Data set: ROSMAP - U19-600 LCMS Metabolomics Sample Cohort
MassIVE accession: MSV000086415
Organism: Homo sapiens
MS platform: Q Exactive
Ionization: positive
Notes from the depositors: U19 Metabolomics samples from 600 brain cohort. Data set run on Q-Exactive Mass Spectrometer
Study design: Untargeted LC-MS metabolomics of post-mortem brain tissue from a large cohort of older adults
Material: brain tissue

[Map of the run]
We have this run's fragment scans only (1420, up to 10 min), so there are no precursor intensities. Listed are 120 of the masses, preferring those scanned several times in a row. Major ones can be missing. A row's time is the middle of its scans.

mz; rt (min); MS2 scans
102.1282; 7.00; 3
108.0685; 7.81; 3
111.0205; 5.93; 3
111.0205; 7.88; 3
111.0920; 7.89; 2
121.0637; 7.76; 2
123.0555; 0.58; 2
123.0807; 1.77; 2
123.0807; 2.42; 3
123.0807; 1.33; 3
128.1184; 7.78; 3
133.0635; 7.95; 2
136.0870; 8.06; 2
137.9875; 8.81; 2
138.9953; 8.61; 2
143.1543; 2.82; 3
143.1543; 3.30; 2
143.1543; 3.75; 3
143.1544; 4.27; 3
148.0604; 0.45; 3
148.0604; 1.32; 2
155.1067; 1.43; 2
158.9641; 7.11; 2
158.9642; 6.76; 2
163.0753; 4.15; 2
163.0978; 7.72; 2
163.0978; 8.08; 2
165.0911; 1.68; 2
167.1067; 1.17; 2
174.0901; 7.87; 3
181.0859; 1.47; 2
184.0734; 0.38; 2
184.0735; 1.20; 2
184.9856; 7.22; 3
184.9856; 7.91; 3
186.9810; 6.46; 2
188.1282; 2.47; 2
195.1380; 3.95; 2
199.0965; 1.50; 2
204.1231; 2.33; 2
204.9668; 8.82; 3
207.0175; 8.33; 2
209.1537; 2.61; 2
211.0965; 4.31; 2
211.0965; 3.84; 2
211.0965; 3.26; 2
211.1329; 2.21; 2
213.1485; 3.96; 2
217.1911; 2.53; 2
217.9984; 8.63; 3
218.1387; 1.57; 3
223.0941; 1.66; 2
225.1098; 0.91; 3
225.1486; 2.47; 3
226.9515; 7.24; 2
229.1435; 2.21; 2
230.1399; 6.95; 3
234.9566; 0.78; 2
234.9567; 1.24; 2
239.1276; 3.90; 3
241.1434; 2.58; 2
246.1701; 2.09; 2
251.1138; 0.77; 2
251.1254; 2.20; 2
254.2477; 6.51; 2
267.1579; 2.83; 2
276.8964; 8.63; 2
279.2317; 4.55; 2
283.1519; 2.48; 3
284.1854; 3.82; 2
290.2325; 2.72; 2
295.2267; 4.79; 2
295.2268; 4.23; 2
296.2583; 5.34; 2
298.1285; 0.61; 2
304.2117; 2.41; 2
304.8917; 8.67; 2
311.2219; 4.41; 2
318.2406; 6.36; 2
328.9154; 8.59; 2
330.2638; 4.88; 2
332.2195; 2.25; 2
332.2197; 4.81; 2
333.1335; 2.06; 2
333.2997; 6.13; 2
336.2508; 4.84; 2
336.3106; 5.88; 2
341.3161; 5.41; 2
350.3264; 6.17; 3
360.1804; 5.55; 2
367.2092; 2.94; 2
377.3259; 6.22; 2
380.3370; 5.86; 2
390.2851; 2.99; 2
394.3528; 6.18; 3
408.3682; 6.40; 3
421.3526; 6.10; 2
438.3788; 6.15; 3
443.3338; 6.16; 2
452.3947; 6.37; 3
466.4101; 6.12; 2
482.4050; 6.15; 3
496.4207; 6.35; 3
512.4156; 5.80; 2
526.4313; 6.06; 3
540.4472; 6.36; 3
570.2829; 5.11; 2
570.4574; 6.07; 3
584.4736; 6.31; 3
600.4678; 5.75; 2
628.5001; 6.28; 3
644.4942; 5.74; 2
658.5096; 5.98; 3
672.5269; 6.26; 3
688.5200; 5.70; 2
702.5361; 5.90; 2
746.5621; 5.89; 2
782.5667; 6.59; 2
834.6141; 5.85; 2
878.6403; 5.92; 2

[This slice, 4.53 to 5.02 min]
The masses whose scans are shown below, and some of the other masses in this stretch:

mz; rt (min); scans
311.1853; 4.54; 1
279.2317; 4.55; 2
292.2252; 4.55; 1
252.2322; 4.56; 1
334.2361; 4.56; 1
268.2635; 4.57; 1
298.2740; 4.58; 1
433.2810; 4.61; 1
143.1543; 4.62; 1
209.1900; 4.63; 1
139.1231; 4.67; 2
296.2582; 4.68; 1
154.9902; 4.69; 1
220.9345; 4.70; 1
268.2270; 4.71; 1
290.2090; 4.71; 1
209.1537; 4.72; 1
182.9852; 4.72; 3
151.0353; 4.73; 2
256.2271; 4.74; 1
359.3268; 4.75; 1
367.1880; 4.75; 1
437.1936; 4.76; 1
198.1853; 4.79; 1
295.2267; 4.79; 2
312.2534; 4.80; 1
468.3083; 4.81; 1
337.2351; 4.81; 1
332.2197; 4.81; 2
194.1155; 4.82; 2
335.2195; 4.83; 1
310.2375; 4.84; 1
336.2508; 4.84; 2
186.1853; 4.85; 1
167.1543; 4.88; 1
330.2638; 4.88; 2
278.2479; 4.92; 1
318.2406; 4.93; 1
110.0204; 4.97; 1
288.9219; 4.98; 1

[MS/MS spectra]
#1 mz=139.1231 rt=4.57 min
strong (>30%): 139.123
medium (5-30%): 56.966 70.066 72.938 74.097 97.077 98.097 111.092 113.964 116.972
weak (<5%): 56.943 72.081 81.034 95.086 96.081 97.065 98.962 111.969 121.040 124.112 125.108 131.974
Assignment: Best ion formula, uncertain: C8H15N2+. This spectrum alone may not be enough to confirm it. Confidence 0.78.
Peak formulas, by exact mass:
70.066 C4H8N+ loss of C4H7N
72.081 C4H10N+ loss of C4H5N
74.097 C4H12N+ loss of C4H3N
95.086 C7H11+ loss of CH4N2
96.081 C6H10N+ loss of C2H5N
97.077 C5H9N2+ loss of C3H6
98.097 C6H12N+ loss of C2H3N
111.092 C6H11N2+ loss of C2H4
125.108 C7H13N2+ loss of CH2
139.123 C8H15N2+ precursor

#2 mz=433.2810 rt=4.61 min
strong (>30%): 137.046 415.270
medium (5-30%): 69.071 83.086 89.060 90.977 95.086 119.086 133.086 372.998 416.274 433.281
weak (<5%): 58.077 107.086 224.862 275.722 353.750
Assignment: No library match. No confident formula. By mass alone: 137.046 C5H5N4O+, 133.086 C6H13O3+, 119.086 C9H11+, 95.086 C7H11+, 89.060 C4H9O2+, 83.086 C6H11+.

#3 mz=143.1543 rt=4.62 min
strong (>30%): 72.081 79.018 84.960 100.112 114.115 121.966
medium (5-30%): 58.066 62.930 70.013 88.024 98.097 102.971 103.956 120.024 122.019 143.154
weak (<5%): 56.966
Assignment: Likely formula C8H18N2 ([M+H]+, ion C8H19N2+). Some main peaks are unassigned, so the spectrum may be mixed.

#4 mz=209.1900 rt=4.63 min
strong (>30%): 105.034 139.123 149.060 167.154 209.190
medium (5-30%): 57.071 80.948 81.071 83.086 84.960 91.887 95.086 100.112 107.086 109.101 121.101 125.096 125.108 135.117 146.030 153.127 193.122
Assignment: Ion formula C14H25O+; adduct and structure open.

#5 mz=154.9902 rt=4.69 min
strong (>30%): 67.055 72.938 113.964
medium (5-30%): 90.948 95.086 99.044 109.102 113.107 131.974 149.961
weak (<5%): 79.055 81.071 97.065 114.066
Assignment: Probably not a sample metabolite as such: iron adduct ion, FeC4H7N2O+. Confidence 0.94.

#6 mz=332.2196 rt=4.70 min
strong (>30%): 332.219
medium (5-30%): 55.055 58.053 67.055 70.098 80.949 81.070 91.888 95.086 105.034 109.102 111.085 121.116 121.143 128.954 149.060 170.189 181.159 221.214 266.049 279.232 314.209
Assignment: Best ion formula, uncertain: C18H31NNaO3+. A better scan would help confirm this. Confidence 0.71.
Peak formulas, by exact mass:
55.055 C4H7+
67.055 C5H7+
81.070 C6H9+
95.086 C7H11+
105.034 C7H5O+
109.102 C8H13+
149.060 C9H9O2+
181.159 C12H21O+
279.232 C18H31O2+ loss of NNaO
314.209 C18H29NNaO2+ loss of H2O
332.219 C18H31NNaO3+ precursor

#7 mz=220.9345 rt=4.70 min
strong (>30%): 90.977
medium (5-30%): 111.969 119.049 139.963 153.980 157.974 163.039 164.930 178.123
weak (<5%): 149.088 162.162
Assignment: Reads as inorganic or metal-containing ion. Confidence 0.80.

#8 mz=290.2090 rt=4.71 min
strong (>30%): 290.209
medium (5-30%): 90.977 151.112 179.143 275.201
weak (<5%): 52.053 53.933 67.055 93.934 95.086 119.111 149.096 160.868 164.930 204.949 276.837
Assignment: Best ion formula, uncertain: C16H29NNaO2+. A better scan would help confirm this.

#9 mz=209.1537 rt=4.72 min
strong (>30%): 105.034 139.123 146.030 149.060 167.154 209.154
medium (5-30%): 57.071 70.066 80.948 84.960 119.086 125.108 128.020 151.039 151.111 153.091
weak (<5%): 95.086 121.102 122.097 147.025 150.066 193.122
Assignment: Best ion formula, uncertain: C13H21O2+. A better scan would help confirm this. Some main peaks are unassigned, so the spectrum may be mixed.

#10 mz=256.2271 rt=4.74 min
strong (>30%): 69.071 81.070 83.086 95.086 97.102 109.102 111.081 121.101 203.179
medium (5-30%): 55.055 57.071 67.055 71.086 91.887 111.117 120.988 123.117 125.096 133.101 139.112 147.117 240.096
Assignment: Likely formula C15H26O2 ([M+NH4]+, ion C15H30NO2+). Confidence 0.83.
Peak formulas, by exact mass:
55.055 C4H7+
57.071 C4H9+
67.055 C5H7+
69.071 C5H9+
71.086 C5H11+
81.070 C6H9+
83.086 C6H11+
95.086 C7H11+
97.102 C7H13+
109.102 C8H13+
111.081 C7H11O+
111.117 C8H15+
121.101 C9H13+
123.117 C9H15+
125.096 C8H13O+
133.101 C10H13+
139.112 C9H15O+
203.179 C15H23+ loss of 2 H2O + NH3

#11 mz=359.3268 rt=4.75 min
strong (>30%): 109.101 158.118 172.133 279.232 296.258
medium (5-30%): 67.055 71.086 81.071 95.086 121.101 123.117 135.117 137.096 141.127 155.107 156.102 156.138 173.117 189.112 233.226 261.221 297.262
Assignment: Best ion formula, uncertain: C20H43N2O3+. Confidence 0.67.
Peak formulas, by exact mass:
67.055 C5H7+
71.086 C5H11+
81.071 C6H9+
95.086 C7H11+
109.101 C8H13+
121.101 C9H13+
123.117 C9H15+
135.117 C10H15+
137.096 C9H13O+
141.127 C9H17O+
155.107 C9H15O2+
156.102 C8H14NO2+
156.138 C9H18NO+
158.118 C8H16NO2+
172.133 C9H18NO2+
173.117 C9H17O3+
233.226 C17H29+
296.258 C18H34NO2+

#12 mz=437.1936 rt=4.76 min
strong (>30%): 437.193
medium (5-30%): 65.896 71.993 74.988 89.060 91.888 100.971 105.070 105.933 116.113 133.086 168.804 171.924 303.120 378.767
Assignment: Best ion formula, uncertain: C24H30NaO6+. A better scan would help confirm this.

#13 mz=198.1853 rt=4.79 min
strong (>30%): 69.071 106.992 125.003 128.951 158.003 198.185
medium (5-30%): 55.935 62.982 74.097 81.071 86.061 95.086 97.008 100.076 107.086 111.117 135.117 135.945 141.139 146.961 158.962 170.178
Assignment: Reads as inorganic or metal-containing ion. A better scan would help confirm this. Confidence 0.78.

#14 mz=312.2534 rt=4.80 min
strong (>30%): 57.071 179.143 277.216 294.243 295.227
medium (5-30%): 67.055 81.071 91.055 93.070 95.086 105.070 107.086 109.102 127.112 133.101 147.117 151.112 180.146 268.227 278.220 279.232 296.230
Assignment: Likely formula C18H30O3 ([M+NH4]+, ion C18H34NO3+). Confidence 0.80.
Candidates for C18H30O3 [M+NH4]+, with the chance of each:
7-(5-heptylfuran-2-yl)heptanoic acid, CCCCCCCc1ccc(CCCCCCC(=O)O)o1 (0.14)
none of these (0.86)
Peak formulas, by exact mass:
57.071 C4H9+
67.055 C5H7+
81.071 C6H9+
91.055 C7H7+
93.070 C7H9+
95.086 C7H11+
105.070 C8H9+
107.086 C8H11+
109.102 C8H13+
127.112 C8H15O+
133.101 C10H13+
147.117 C11H15+
151.112 C10H15O+
179.143 C12H19O+
268.227 C16H30NO2+ loss of C2H4O
277.216 C18H29O2+ loss of H2O + NH3

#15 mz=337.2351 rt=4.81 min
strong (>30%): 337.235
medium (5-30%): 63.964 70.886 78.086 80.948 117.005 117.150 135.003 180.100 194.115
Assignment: Ion formula C18H34NaO4+; adduct and structure open. Another ion of the same compound would help confirm this.

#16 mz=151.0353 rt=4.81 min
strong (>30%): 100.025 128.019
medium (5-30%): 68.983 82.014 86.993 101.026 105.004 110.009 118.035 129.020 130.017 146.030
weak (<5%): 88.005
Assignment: Probably not a sample metabolite as such: magnesium adduct ion, MgC5H7N2O2+. Confidence 0.79.

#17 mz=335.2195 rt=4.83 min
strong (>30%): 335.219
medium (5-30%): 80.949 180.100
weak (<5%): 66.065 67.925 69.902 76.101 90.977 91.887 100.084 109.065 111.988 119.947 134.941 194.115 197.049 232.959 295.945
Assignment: Ion formula C18H32NaO4+; adduct and structure open. Another ion of the same compound would help confirm this.

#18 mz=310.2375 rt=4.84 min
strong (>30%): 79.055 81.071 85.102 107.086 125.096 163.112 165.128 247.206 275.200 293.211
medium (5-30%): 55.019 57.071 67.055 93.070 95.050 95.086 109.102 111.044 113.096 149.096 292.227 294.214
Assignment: A weak lead: FA 18:3;O2 amide, C18H31NO3, [M+H]+. Confidence 0.53.
Peak formulas, by exact mass:
55.019 C3H3O+
57.071 C4H9+
67.055 C5H7+
79.055 C6H7+
81.071 C6H9+
85.102 C6H13+
93.070 C7H9+
95.050 C6H7O+
95.086 C7H11+
107.086 C8H11+
109.102 C8H13+
111.044 C6H7O2+
113.096 C7H13O+
125.096 C8H13O+
149.096 C10H13O+
163.112 C11H15O+
165.128 C11H17O+
247.206 C17H27O+ loss of CH5NO2
293.211 C18H29O3+ loss of NH3

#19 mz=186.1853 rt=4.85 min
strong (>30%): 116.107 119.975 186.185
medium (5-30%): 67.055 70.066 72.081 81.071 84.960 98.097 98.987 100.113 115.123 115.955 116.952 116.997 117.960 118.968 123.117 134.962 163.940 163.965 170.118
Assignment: Ion formula C11H24NO+; adduct and structure open.

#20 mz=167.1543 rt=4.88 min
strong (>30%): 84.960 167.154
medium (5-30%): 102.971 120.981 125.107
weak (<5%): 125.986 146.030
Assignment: Best ion formula, uncertain: C10H19N2+. This spectrum alone may not be enough to confirm it. Some main peaks are unassigned, so the spectrum may be mixed.

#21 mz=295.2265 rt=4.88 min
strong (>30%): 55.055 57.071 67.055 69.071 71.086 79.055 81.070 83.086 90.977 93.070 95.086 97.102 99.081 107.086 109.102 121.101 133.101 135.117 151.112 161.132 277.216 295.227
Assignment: Appears at about the same time as scan 14, and the two masses fit one molecule, C18H30O3, as [M+NH4]+ there and [M+H]+ here. So this ion is probably C18H31O3+.
Peak formulas, by exact mass:
55.055 C4H7+
57.071 C4H9+
67.055 C5H7+
69.071 C5H9+
71.086 C5H11+
79.055 C6H7+
81.070 C6H9+
83.086 C6H11+
93.070 C7H9+
95.086 C7H11+
97.102 C7H13+
99.081 C6H11O+
107.086 C8H11+
109.102 C8H13+
121.101 C9H13+
133.101 C10H13+
135.117 C10H15+
151.112 C10H15O+
161.132 C12H17+
277.216 C18H29O2+ loss of H2O
295.227 C18H31O3+ precursor

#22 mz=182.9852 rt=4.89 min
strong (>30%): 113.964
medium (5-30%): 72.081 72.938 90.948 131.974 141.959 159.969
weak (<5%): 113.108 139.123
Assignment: Reads as inorganic or metal-containing ion. Confidence 0.80.

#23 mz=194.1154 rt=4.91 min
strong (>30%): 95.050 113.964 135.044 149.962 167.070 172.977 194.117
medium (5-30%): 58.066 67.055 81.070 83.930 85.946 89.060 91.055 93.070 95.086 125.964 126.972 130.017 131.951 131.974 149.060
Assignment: Reads as inorganic or metal-containing ion. A better scan would help confirm this. Confidence 0.78.

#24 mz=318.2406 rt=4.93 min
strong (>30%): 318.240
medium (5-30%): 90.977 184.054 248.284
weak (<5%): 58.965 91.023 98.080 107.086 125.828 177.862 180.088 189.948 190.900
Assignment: Best ion formula, uncertain: C18H33NNaO2+. Another ion of the same compound would help confirm this.

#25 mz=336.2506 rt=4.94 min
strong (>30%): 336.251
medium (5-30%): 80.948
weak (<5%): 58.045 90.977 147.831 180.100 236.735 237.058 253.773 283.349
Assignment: Best ion formula, uncertain: C18H35NNaO3+. A better scan would help confirm this.

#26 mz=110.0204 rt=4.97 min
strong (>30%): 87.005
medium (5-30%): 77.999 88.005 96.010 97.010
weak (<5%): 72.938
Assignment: Reads as inorganic or metal-containing ion. Confidence 0.91.

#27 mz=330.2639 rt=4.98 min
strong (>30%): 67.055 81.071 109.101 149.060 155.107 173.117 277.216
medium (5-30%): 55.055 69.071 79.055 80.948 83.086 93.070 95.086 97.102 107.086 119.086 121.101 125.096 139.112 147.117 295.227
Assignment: Likely formula C18H32O4 ([M+NH4]+, ion C18H36NO4+). Confidence 0.89.
Peak formulas, by exact mass:
55.055 C4H7+
67.055 C5H7+
69.071 C5H9+
79.055 C6H7+
81.071 C6H9+
83.086 C6H11+
93.070 C7H9+
95.086 C7H11+
97.102 C7H13+
107.086 C8H11+
109.101 C8H13+
119.086 C9H11+
121.101 C9H13+
125.096 C8H13O+
139.112 C9H15O+
147.117 C11H15+
149.060 C9H9O2+
155.107 C9H15O2+
173.117 C9H17O3+
277.216 C18H29O2+ loss of 2 H2O + NH3
295.227 C18H31O3+ loss of H2O + NH3

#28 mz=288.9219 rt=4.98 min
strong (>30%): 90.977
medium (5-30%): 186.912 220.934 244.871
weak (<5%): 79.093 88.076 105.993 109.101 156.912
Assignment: Reads as inorganic or metal-containing ion. Confidence 0.80.

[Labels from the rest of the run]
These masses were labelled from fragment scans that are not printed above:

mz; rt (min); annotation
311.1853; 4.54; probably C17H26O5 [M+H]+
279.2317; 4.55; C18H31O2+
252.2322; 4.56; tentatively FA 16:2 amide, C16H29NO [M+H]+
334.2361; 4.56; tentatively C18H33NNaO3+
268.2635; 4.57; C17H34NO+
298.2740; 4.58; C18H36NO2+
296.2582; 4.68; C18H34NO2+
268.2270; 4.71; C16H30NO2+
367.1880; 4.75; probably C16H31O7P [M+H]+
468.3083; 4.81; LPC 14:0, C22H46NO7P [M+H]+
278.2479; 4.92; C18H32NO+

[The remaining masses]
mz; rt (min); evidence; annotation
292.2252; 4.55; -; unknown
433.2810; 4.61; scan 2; unknown
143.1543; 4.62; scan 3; probably C8H18N2 [M+H]+ (the spectrum may be mixed)
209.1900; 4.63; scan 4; probably C14H25O+
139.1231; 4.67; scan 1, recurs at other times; tentatively C8H15N2+ (perhaps background, or a peak's tail)
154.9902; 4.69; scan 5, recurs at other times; probably an iron adduct ion (perhaps background, or a peak's tail)
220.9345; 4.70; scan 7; probably an inorganic or metal-containing ion
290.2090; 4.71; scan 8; tentatively C16H29NNaO2+
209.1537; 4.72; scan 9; tentatively C13H21O2+ (the spectrum may be mixed)
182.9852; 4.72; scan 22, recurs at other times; probably an inorganic or metal-containing ion (perhaps background, or a peak's tail)
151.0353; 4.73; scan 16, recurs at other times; probably a magnesium adduct ion (perhaps background, or a peak's tail)
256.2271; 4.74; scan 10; probably C15H26O2 [M+NH4]+
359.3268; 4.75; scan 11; tentatively C20H43N2O3+
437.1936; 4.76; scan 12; tentatively C24H30NaO6+
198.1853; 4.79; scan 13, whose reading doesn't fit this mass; unknown
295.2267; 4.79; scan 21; probably C18H30O3 [M+H]+
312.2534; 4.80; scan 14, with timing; probably [M+NH4]+ of the molecule that gives 295.2267 (C18H30O3)
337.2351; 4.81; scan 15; probably C18H34NaO4+
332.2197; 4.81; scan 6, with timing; probably [M+Na]+ of the molecule that gives 310.2375 (tentatively FA 18:3;O2 amide)
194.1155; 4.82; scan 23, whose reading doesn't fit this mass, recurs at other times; unknown (perhaps background, or a peak's tail)
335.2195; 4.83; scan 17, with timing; probably [M+Na]+ of the molecule that gives 330.2638 (C18H32O4)
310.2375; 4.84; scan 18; tentatively FA 18:3;O2 amide, C18H31NO3 [M+H]+
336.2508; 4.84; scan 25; tentatively C18H35NNaO3+
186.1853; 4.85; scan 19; probably C11H24NO+
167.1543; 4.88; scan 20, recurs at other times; tentatively C10H19N2+ (the spectrum may be mixed) (perhaps background, or a peak's tail)
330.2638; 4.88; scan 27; probably C18H32O4 [M+NH4]+
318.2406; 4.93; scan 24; tentatively C18H33NNaO2+
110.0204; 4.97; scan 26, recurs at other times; probably an inorganic or metal-containing ion (perhaps background, or a peak's tail)
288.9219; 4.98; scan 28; probably an inorganic or metal-containing ion

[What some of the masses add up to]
- At 4.79 min, 2 masses probably come from one molecule, C18H30O3: 295.2267 [M+H]+ and 312.2534 [M+NH4]+.
- At 4.84 min, 2 masses probably come from one molecule, tentatively FA 18:3;O2 amide (C18H31NO3): 310.2375 [M+H]+ and 332.2197 [M+Na]+.
- At 4.88 min, 2 masses probably come from one molecule, C18H32O4: 330.2638 [M+NH4]+ and 335.2195 [M+Na]+.